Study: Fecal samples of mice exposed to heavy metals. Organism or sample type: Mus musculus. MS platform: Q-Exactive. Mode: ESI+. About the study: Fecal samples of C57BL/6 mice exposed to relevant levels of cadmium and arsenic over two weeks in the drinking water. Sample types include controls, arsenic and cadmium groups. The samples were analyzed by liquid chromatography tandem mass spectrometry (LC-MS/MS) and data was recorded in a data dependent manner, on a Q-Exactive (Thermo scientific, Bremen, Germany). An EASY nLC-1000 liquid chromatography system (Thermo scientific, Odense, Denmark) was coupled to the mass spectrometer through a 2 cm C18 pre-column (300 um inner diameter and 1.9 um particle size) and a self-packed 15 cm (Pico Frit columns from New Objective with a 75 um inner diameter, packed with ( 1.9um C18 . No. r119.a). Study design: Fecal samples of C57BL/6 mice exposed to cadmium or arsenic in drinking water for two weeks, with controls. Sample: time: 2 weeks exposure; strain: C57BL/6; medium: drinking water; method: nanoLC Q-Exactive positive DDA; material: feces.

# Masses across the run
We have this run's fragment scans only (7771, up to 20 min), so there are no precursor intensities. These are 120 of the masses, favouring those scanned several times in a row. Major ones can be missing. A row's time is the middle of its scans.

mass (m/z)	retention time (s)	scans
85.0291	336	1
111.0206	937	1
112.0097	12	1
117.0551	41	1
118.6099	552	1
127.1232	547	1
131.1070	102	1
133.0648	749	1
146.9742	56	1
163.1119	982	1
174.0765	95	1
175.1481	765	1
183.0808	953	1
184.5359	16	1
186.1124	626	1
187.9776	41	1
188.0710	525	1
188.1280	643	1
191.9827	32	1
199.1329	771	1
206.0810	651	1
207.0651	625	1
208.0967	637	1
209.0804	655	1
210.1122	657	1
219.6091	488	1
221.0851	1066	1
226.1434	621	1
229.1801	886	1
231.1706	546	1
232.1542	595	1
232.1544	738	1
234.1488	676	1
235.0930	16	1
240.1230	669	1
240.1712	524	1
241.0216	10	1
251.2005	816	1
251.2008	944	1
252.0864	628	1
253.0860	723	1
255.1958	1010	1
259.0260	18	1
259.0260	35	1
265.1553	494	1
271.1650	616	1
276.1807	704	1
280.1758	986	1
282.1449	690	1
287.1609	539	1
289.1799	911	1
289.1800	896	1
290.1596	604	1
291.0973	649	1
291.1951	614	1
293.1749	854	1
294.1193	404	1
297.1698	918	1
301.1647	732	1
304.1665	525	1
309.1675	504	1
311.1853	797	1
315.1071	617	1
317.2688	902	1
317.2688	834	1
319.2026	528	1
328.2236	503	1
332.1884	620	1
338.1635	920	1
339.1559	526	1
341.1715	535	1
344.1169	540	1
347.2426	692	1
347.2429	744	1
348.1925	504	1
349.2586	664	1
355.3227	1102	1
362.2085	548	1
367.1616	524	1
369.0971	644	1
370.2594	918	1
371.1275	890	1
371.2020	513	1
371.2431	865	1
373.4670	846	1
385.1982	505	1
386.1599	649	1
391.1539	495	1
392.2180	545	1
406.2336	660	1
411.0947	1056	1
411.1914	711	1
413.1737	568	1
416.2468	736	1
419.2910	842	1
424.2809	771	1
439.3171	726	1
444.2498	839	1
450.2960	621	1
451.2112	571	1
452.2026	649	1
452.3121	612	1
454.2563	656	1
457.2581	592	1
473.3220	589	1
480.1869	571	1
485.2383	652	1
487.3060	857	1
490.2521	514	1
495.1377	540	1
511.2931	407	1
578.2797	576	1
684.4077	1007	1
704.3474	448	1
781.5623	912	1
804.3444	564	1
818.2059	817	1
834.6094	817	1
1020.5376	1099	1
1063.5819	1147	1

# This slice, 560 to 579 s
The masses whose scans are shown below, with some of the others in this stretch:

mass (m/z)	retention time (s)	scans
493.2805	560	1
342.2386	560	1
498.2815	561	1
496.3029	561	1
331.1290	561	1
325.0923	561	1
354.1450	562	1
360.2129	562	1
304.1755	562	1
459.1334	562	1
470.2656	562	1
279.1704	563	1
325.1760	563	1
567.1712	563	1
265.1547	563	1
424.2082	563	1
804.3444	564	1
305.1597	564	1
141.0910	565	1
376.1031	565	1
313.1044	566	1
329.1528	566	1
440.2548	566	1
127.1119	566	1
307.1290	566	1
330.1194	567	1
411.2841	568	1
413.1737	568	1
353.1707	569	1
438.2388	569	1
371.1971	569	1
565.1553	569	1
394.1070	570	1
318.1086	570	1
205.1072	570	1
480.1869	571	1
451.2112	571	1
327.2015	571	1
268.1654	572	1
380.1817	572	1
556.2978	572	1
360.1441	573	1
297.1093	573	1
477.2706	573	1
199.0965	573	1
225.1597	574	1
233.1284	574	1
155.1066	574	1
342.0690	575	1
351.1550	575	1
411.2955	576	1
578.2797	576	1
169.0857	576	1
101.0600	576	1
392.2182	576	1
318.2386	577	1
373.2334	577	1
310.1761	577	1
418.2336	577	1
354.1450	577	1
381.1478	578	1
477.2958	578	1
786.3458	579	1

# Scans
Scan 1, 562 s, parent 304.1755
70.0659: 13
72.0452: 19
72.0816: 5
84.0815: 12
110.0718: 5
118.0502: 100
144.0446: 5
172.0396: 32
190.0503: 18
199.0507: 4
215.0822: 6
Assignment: Ion formula probably C14H26NO6+. (p = 0.51).
Fragment ions:
- 70.0659 C4H8N+
- 72.0452 C3H6NO+
- 72.0816 C4H10N+
- 84.0815 C5H10N+
- 118.0502 C4H8NO3+
- 144.0446 C9H6NO+

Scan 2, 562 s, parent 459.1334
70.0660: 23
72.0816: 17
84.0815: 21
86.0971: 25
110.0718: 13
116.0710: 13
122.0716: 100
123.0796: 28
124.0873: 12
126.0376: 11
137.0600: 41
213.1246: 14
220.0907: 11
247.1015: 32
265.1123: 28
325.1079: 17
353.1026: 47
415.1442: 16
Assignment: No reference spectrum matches. Candidate ion formulas, none certain: C21H23N4O6S+, score 0.21. Losses from the precursor: CO2 to 415.1442. Small ions: 124.0873 C6H10N3+, 122.0716 C6H8N3+, 116.0710 C5H10NO2+, 86.0971 C5H12N+, 84.0815 C5H10N+, 72.0816 C4H10N+, 70.0660 C4H8N+. Commonly read as 86.0971 (leucine or isoleucine immonium), 84.0815 (lysine or pipecolate immonium), 70.0660 (proline immonium), though other structures fit.

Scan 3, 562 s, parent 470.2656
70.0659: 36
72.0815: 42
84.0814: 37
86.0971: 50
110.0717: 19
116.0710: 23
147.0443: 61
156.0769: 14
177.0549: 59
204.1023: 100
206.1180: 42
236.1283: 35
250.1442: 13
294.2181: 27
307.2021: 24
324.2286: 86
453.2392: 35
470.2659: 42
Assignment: Ion formula probably C26H36N3O5+. This scan alone may not settle the call. (p = 0.71).
Fragment ions:
- 70.0659 C4H8N+
- 72.0815 C4H10N+
- 84.0814 C5H10N+
- 86.0971 C5H12N+
- 110.0717 C5H8N3+
- 116.0710 C5H10NO2+
- 147.0443 C9H7O2+
- 156.0769 C6H10N3O2+
- 177.0549 C10H9O3+
- 204.1023 C12H14NO2+
- 206.1180 C12H16NO2+
- 236.1283 C13H18NO3+
- 250.1442 C14H20NO3+
- 294.2181 C16H28N3O2+
- 307.2021 C17H27N2O3+
- 324.2286 C17H30N3O3+
- 453.2392 C26H33N2O5+ (loss of NH3)
- 470.2659 C26H36N3O5+ precursor

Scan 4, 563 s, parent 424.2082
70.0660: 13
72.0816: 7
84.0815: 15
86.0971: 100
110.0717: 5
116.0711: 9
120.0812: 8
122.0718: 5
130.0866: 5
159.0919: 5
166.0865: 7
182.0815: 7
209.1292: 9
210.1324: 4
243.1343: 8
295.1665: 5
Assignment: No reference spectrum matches. Candidate ion formulas, none certain: C20H30N3O7+, score 0.26. Small ions: 159.0919 C10H11N2+, 120.0812 C8H10N+, 116.0711 C5H10NO2+, 86.0971 C5H12N+, 84.0815 C5H10N+, 72.0816 C4H10N+, 70.0660 C4H8N+. Commonly read as 84.0815 (lysine or pipecolate immonium), though other structures fit.

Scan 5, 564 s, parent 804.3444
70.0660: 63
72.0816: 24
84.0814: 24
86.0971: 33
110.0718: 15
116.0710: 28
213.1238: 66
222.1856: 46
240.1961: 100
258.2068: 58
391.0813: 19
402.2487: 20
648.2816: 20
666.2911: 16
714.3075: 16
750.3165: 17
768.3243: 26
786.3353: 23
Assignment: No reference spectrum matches. Formula: undetermined. Losses from the precursor: H2O to 786.3353, 2 H2O to 768.3243, 3 H2O to 750.3165. Small ions: 116.0710 C5H10NO2+, 86.0971 C5H12N+, 84.0814 C5H10N+, 72.0816 C4H10N+, 70.0660 C4H8N+. Commonly read as 86.0971 (leucine or isoleucine immonium), 84.0814 (lysine or pipecolate immonium), 70.0660 (proline immonium), though other structures fit.

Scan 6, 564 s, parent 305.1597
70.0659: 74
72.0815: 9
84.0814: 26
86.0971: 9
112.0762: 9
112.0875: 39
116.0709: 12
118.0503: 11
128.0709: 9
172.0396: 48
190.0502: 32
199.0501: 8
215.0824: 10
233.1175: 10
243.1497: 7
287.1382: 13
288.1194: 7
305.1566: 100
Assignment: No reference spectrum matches. Formula: undetermined. Small ions: 118.0503 C4H8NO3+, 116.0709 C5H10NO2+, 86.0971 C5H12N+, 84.0814 C5H10N+, 72.0815 C4H10N+, 70.0659 C4H8N+. Commonly read as 84.0814 (lysine or pipecolate immonium), 70.0659 (proline immonium), though other structures fit.

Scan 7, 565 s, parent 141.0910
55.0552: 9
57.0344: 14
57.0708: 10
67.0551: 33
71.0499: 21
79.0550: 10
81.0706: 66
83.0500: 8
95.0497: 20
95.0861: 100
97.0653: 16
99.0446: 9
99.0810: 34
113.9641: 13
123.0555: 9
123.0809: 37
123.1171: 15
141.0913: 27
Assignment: Ion formula C8H13O2+; adduct and structure open. (p = 1.00).
Fragment ions:
- 55.0552 C4H7+ (loss of C4H6O2)
- 57.0344 C3H5O+ (loss of C5H8O)
- 57.0708 C4H9+ (loss of C4H4O2)
- 67.0551 C5H7+ (loss of C3H6O2)
- 71.0499 C4H7O+ (loss of C4H6O)
- 79.0550 C6H7+ (loss of C2H6O2)
- 81.0706 C6H9+ (loss of C2H4O2)
- 83.0500 C5H7O+ (loss of C3H6O)
- 95.0497 C6H7O+ (loss of C2H6O)
- 95.0861 C7H11+ (loss of CH2O2)
- 97.0653 C6H9O+ (loss of C2H4O)
- 99.0446 C5H7O2+ (loss of C3H6)
- 99.0810 C6H11O+ (loss of C2H2O)
- 123.0809 C8H11O+ (loss of H2O)
- 141.0913 C8H13O2+ precursor

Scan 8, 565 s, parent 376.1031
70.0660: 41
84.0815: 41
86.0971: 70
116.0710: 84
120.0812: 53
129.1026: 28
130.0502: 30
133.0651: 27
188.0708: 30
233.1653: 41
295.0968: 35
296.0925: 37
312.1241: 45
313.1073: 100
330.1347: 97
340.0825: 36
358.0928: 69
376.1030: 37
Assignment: Ion formula probably C18H18NO8+. (p = 0.83).
Fragment ions:
- 70.0660 C4H8N+
- 84.0815 C5H10N+
- 116.0710 C5H10NO2+
- 120.0812 C8H10N+
- 130.0502 C5H8NO3+
- 133.0651 C9H9O+
- 188.0708 C11H10NO2+
- 296.0925 C17H14NO4+ (loss of CH4O4)
- 340.0825 C18H14NO6+ (loss of 2 H2O)
- 358.0928 C18H16NO7+ (loss of H2O)
- 376.1030 C18H18NO8+ precursor

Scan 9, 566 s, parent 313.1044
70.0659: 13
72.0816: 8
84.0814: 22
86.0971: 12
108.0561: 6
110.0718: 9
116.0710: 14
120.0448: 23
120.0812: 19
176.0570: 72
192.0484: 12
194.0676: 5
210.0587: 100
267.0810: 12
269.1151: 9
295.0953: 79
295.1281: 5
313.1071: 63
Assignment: Likely Pteroic acid, Nc1nc(O)c2nc(CNc3ccc(C(=O)O)cc3)cnc2n1 (C14H12N6O3, [M+H]+). (p = 0.87).
Candidates for C14H12N6O3 [M+H]+, with the chance of each:
- Pteroic acid, Nc1nc(O)c2nc(CNc3ccc(C(=O)O)cc3)cnc2n1: 87%
- not listed: 13%
Fragment ions:
- 70.0659 C4H8N+
- 108.0561 C5H6N3+
- 110.0718 C5H8N3+
- 120.0448 C7H6NO+
- 120.0812 C8H10N+
- 176.0570 C7H6N5O+
- 194.0676 C7H8N5O2+
- 269.1151 C13H13N6O+ (loss of CO2)
- 295.0953 C14H11N6O2+ (loss of H2O)
- 313.1071 C14H13N6O3+ precursor

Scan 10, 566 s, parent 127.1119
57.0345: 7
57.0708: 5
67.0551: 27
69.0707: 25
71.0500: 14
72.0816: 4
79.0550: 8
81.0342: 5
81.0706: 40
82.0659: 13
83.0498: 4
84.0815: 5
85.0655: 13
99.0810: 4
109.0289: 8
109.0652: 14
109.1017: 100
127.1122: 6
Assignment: C8H15O+; most likely C8H14O as [M+H]+. No structure assigned. (p = 0.86).
Fragment ions:
- 57.0345 C3H5O+ (loss of C5H10)
- 57.0708 C4H9+ (loss of C4H6O)
- 67.0551 C5H7+ (loss of C3H8O)
- 69.0707 C5H9+ (loss of C3H6O)
- 71.0500 C4H7O+ (loss of C4H8)
- 79.0550 C6H7+
- 81.0706 C6H9+ (loss of C2H6O)
- 83.0498 C5H7O+ (loss of C3H8)
- 85.0655 C5H9O+ (loss of C3H6)
- 99.0810 C6H11O+ (loss of C2H4)
- 109.1017 C8H13+ (loss of H2O)
- 127.1122 C8H15O+ precursor

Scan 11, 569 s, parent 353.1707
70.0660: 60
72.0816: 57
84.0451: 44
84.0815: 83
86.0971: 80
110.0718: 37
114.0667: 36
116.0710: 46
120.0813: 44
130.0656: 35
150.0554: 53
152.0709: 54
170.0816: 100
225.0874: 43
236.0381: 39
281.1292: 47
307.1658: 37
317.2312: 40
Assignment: Ion formula probably C17H25N2O6+. (p = 0.80).
Fragment ions:
- 70.0660 C4H8N+
- 72.0816 C4H10N+
- 84.0451 C4H6NO+
- 84.0815 C5H10N+
- 86.0971 C5H12N+
- 116.0710 C5H10NO2+
- 120.0813 C8H10N+
- 130.0656 C9H8N+
- 150.0554 C8H8NO2+
- 152.0709 C8H10NO2+
- 170.0816 C8H12NO3+
- 225.0874 C10H13N2O4+
- 281.1292 C17H17N2O2+
- 307.1658 C16H23N2O4+ (loss of CH2O2)

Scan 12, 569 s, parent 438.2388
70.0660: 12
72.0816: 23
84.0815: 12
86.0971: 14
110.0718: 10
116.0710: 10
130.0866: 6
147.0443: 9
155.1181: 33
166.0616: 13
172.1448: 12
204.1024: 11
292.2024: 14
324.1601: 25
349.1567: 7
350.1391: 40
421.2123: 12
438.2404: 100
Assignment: [M+H]+ of C25H31N3O4; probably Lunarine, O=C1CCC23C=CC(=O)NCCCCNCCCNC(=O)C=Cc4ccc(c2c4)OC3C1 or a near isomer. (p = 0.76).
Candidates for C25H31N3O4 [M+H]+, with the chance of each:
- Lunarine, O=C1CCC23C=CC(=O)NCCCCNCCCNC(=O)C=Cc4ccc(c2c4)OC3C1: 26%
- O=C1CCC23C=CC(=O)NCCCNCCCCNC(=O)C=Cc4ccc(c2c4)OC3C1: 3%
- not listed: 71%
Fragment ions:
- 70.0660 C4H8N+
- 72.0816 C4H10N+
- 84.0815 C5H10N+
- 86.0971 C5H12N+
- 110.0718 C5H8N3+
- 116.0710 C5H10NO2+
- 130.0866 C6H12NO2+
- 147.0443 C9H7O2+
- 155.1181 C8H15N2O+
- 166.0616 C7H8N3O2+
- 172.1448 C8H18N3O+
- 204.1024 C12H14NO2+
- 292.2024 C16H26N3O2+
- 324.1601 C20H22NO3+
- 349.1567 C21H21N2O3+ (loss of C4H11NO)
- 350.1391 C21H20NO4+ (loss of C4H12N2)
- 421.2123 C25H29N2O4+ (loss of NH3)
- 438.2404 C25H32N3O4+ precursor

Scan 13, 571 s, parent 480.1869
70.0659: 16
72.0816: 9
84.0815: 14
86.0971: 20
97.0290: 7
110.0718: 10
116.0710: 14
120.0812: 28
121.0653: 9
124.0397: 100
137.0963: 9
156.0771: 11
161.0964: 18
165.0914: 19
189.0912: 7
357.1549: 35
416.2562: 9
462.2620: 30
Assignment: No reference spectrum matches. Formula: undetermined. Small ions: 156.0771 C6H10N3O2+, 120.0812 C8H10N+, 116.0710 C5H10NO2+, 97.0290 C5H5O2+, 86.0971 C5H12N+, 84.0815 C5H10N+, 72.0816 C4H10N+, 70.0659 C4H8N+. Commonly read as 120.0812 (phenylalanine immonium), 86.0971 (leucine or isoleucine immonium), 70.0659 (proline immonium), though other structures fit.

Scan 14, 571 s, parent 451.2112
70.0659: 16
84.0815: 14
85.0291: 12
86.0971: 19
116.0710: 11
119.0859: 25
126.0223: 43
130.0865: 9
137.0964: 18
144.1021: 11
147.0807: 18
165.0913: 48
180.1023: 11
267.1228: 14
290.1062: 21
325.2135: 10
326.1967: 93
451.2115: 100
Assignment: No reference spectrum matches. Candidate ion formulas, none certain: C19H35N2O8S+, score 0.25. Small ions: 119.0859 C9H11+, 116.0710 C5H10NO2+, 86.0971 C5H12N+, 85.0291 C4H5O2+, 84.0815 C5H10N+, 70.0659 C4H8N+. Commonly read as 86.0971 (leucine or isoleucine immonium), 84.0815 (lysine or pipecolate immonium), 70.0659 (proline immonium), though other structures fit.

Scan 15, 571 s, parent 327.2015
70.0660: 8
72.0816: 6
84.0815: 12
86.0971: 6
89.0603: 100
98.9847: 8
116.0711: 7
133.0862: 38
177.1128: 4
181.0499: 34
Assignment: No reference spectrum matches. Formula: undetermined. Small ions: 116.0711 C5H10NO2+, 89.0603 C4H9O2+, 86.0971 C5H12N+, 84.0815 C5H10N+, 72.0816 C4H10N+, 70.0660 C4H8N+. Commonly read as 89.0603 (polyethylene glycol unit), though other structures fit.

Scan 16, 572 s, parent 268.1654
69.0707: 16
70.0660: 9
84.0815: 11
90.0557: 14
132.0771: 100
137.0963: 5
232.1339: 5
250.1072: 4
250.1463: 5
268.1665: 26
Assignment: C13H22N3O3+; most likely C13H21N3O3 as [M+H]+. No structure assigned. (p = 0.74).
Fragment ions:
- 69.0707 C5H9+
- 70.0660 C4H8N+
- 84.0815 C5H10N+
- 90.0557 C3H8NO2+
- 132.0771 C4H10N3O2+
- 137.0963 C9H13O+
- 268.1665 C13H22N3O3+ precursor

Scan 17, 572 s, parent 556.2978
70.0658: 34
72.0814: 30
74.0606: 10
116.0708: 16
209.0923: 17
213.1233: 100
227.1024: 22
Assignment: Ion formula C25H42N5O9+; adduct and structure open. (p = 0.99).
Fragment ions:
- 70.0658 C4H8N+
- 72.0814 C4H10N+
- 74.0606 C3H8NO+
- 116.0708 C5H10NO2+
- 209.0923 C10H13N2O3+
- 213.1233 C10H17N2O3+

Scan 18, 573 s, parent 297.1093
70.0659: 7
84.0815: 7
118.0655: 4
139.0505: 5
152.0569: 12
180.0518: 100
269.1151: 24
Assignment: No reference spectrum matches. Candidate ion formulas, none certain: C13H17N2O6+, score 0.20; C14H13N6O2+, score 0.10. Losses from the precursor: CO to 269.1151. Small ions: 139.0505 C6H7N2O2+, 84.0815 C5H10N+, 70.0659 C4H8N+.

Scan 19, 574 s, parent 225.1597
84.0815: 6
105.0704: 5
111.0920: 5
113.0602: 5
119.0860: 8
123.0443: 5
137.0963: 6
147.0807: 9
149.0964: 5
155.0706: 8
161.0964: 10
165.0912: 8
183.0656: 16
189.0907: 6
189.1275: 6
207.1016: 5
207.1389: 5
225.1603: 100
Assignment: Ion formula probably C12H21N2O2+. Another ion of the same compound would help confirm this. (p = 0.89).
Fragment ions:
- 84.0815 C5H10N+
- 105.0704 C8H9+
- 111.0920 C6H11N2+
- 113.0602 C6H9O2+
- 119.0860 C9H11+
- 123.0443 C7H7O2+
- 137.0963 C9H13O+ (loss of C3H8N2O)
- 147.0807 C10H11O+
- 149.0964 C10H13O+ (loss of C2H8N2O)
- 161.0964 C11H13O+
- 165.0912 C10H13O2+ (loss of C2H8N2)
- 225.1603 C12H21N2O2+ precursor

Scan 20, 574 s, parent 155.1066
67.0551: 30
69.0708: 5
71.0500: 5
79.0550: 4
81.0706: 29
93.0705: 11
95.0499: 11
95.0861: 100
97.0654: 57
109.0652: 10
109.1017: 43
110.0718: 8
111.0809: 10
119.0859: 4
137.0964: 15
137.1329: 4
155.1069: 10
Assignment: C9H15O2+; most likely C9H14O2 as [M+H]+. No structure assigned. (p = 0.82).
Candidates for C9H14O2 [M+H]+, with the chance of each:
- 5-pent-1-enyloxolan-2-one, CCCC=CC1CCC(=O)O1: 21%
- not listed: 79%
Fragment ions:
- 67.0551 C5H7+ (loss of C4H8O2)
- 69.0708 C5H9+ (loss of C4H6O2)
- 71.0500 C4H7O+ (loss of C5H8O)
- 79.0550 C6H7+ (loss of C3H8O2)
- 81.0706 C6H9+ (loss of C3H6O2)
- 93.0705 C7H9+ (loss of C2H6O2)
- 95.0499 C6H7O+ (loss of C3H8O)
- 95.0861 C7H11+ (loss of C2H4O2)
- 97.0654 C6H9O+ (loss of C3H6O)
- 109.0652 C7H9O+ (loss of C2H6O)
- 109.1017 C8H13+ (loss of CH2O2)
- 111.0809 C7H11O+ (loss of C2H4O)
- 119.0859 C9H11+ (loss of 2 H2O)
- 137.0964 C9H13O+ (loss of H2O)
- 155.1069 C9H15O2+ precursor

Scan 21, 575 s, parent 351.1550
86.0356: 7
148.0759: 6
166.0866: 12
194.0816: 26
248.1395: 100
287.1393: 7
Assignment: C17H23N2O6+; most likely C17H22N2O6 as [M+H]+. No structure assigned.

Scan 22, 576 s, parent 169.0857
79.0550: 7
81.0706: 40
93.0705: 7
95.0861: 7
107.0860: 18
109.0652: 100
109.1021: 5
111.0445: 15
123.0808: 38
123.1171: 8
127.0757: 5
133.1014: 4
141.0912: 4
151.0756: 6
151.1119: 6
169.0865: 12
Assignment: Ion formula C9H13O3+; adduct and structure open. May be an in-source fragment. (p = 1.00).
Fragment ions:
- 79.0550 C6H7+ (loss of C3H6O3)
- 81.0706 C6H9+ (loss of C3H4O3)
- 93.0705 C7H9+ (loss of C2H4O3)
- 95.0861 C7H11+ (loss of C2H2O3)
- 107.0860 C8H11+ (loss of CH2O3)
- 109.0652 C7H9O+ (loss of C2H4O2)
- 111.0445 C6H7O2+ (loss of C3H6O)
- 123.0808 C8H11O+ (loss of CH2O2)
- 127.0757 C7H11O2+ (loss of C2H2O)
- 141.0912 C8H13O2+ (loss of CO)
- 151.0756 C9H11O2+ (loss of H2O)
- 169.0865 C9H13O3+ precursor

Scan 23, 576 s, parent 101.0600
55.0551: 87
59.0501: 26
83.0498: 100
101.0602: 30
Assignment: C5H9O2+; most likely C5H8O2 as [M+H]+. No structure assigned. (p = 0.95). Likely class: Lactones.
Candidates for C5H8O2 [M+H]+, with the chance of each:
- 5-valerolactone, O=C1CCCCO1: 47%
- pent-2-enoic acid, CCC=CC(=O)O: 9%
- 4-ethyloxetan-2-one, CCC1CC(=O)O1: 5%
- not listed: 39%
Fragment ions:
- 55.0551 C4H7+ (loss of CH2O2)
- 59.0501 C3H7O+ (loss of C2H2O)
- 83.0498 C5H7O+ (loss of H2O)
- 101.0602 C5H9O2+ precursor

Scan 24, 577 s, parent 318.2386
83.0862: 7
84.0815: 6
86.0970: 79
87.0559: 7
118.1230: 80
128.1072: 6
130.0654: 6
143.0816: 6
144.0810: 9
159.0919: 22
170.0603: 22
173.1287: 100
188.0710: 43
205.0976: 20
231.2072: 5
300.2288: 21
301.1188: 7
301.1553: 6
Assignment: C15H32N3O4+; most likely C15H31N3O4 as [M+H]+. No structure assigned. (p = 0.85).
Fragment ions:
- 83.0862 C6H11+
- 84.0815 C5H10N+
- 86.0970 C5H12N+
- 87.0559 C3H7N2O+
- 118.1230 C6H16NO+
- 128.1072 C7H14NO+
- 130.0654 C9H8N+
- 143.0816 C6H11N2O2+
- 144.0810 C10H10N+
- 159.0919 C10H11N2+
- 173.1287 C8H17N2O2+
- 231.2072 C12H27N2O2+ (loss of C3H5NO2)
- 300.2288 C15H30N3O3+ (loss of H2O)

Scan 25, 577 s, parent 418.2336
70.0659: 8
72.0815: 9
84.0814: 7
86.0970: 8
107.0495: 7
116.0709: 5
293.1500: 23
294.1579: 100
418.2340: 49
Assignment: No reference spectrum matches. Candidate ion formulas, none certain: C22H32N3O5+, score 0.63. Top candidate: [M+H]+ of C22H31N3O5. If C22H32N3O5+: assigned ions: 293.1500 C15H21N2O4+, 116.0709 C5H10NO2+, 107.0495 C7H7O+, 86.0970 C5H12N+, 84.0814 C5H10N+, 72.0815 C4H10N+, 70.0659 C4H8N+.

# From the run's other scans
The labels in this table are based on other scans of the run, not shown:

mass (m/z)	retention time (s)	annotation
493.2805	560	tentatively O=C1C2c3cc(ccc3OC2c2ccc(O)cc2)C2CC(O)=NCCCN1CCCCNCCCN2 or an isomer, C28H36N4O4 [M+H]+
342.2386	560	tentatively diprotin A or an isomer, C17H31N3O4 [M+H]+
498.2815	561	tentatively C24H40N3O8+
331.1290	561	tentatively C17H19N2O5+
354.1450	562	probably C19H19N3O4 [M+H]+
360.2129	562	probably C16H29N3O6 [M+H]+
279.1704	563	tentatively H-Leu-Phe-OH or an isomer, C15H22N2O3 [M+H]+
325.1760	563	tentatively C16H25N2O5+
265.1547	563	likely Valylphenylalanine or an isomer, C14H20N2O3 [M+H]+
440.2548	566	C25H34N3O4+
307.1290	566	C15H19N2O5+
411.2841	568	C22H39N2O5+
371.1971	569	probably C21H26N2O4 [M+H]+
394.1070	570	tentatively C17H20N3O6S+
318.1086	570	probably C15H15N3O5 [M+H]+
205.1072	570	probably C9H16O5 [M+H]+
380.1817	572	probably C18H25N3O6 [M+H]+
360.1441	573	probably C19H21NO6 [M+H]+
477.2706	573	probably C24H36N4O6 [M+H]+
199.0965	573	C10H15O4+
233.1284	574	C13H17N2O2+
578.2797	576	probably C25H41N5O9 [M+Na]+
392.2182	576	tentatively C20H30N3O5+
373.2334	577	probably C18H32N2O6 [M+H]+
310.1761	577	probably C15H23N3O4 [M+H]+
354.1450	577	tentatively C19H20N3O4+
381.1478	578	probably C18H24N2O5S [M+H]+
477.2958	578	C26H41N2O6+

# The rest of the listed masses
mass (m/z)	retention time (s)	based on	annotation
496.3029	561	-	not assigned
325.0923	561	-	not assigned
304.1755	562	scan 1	tentatively C14H26NO6+
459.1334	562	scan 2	not assigned
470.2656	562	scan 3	tentatively C26H36N3O5+
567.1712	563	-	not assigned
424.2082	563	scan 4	not assigned
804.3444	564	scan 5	not assigned
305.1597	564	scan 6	not assigned
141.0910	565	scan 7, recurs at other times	C8H13O2+ (perhaps background, or a peak's tail)
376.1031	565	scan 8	tentatively C18H18NO8+
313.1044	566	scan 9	likely Pteroic acid, C14H12N6O3 [M+H]+
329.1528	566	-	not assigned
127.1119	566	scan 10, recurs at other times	probably C8H14O [M+H]+ (perhaps background, or a peak's tail)
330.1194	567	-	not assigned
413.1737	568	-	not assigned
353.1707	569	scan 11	tentatively C17H25N2O6+
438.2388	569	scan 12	likely Lunarine or an isomer, C25H31N3O4 [M+H]+
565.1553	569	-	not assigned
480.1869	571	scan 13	not assigned
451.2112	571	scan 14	not assigned
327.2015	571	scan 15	not assigned
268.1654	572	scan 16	probably C13H21N3O3 [M+H]+
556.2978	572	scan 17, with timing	probably [M+H]+ of the molecule that gives 578.2797 (C25H41N5O9)
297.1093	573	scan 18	not assigned
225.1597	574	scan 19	tentatively C12H21N2O2+
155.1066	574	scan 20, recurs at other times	probably C9H14O2 [M+H]+ (perhaps background, or a peak's tail)
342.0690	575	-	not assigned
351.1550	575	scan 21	probably C17H22N2O6 [M+H]+
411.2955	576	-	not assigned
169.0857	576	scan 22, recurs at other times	C9H13O3+ (perhaps background, or a peak's tail)
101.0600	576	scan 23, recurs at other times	probably C5H8O2 [M+H]+ (perhaps background, or a peak's tail)
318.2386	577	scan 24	probably C15H31N3O4 [M+H]+
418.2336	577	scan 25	not assigned
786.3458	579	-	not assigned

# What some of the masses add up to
- At 576 s, 2 masses probably come from one molecule, C25H41N5O9: 578.2797 [M+Na]+ and 556.2978 [M+H]+.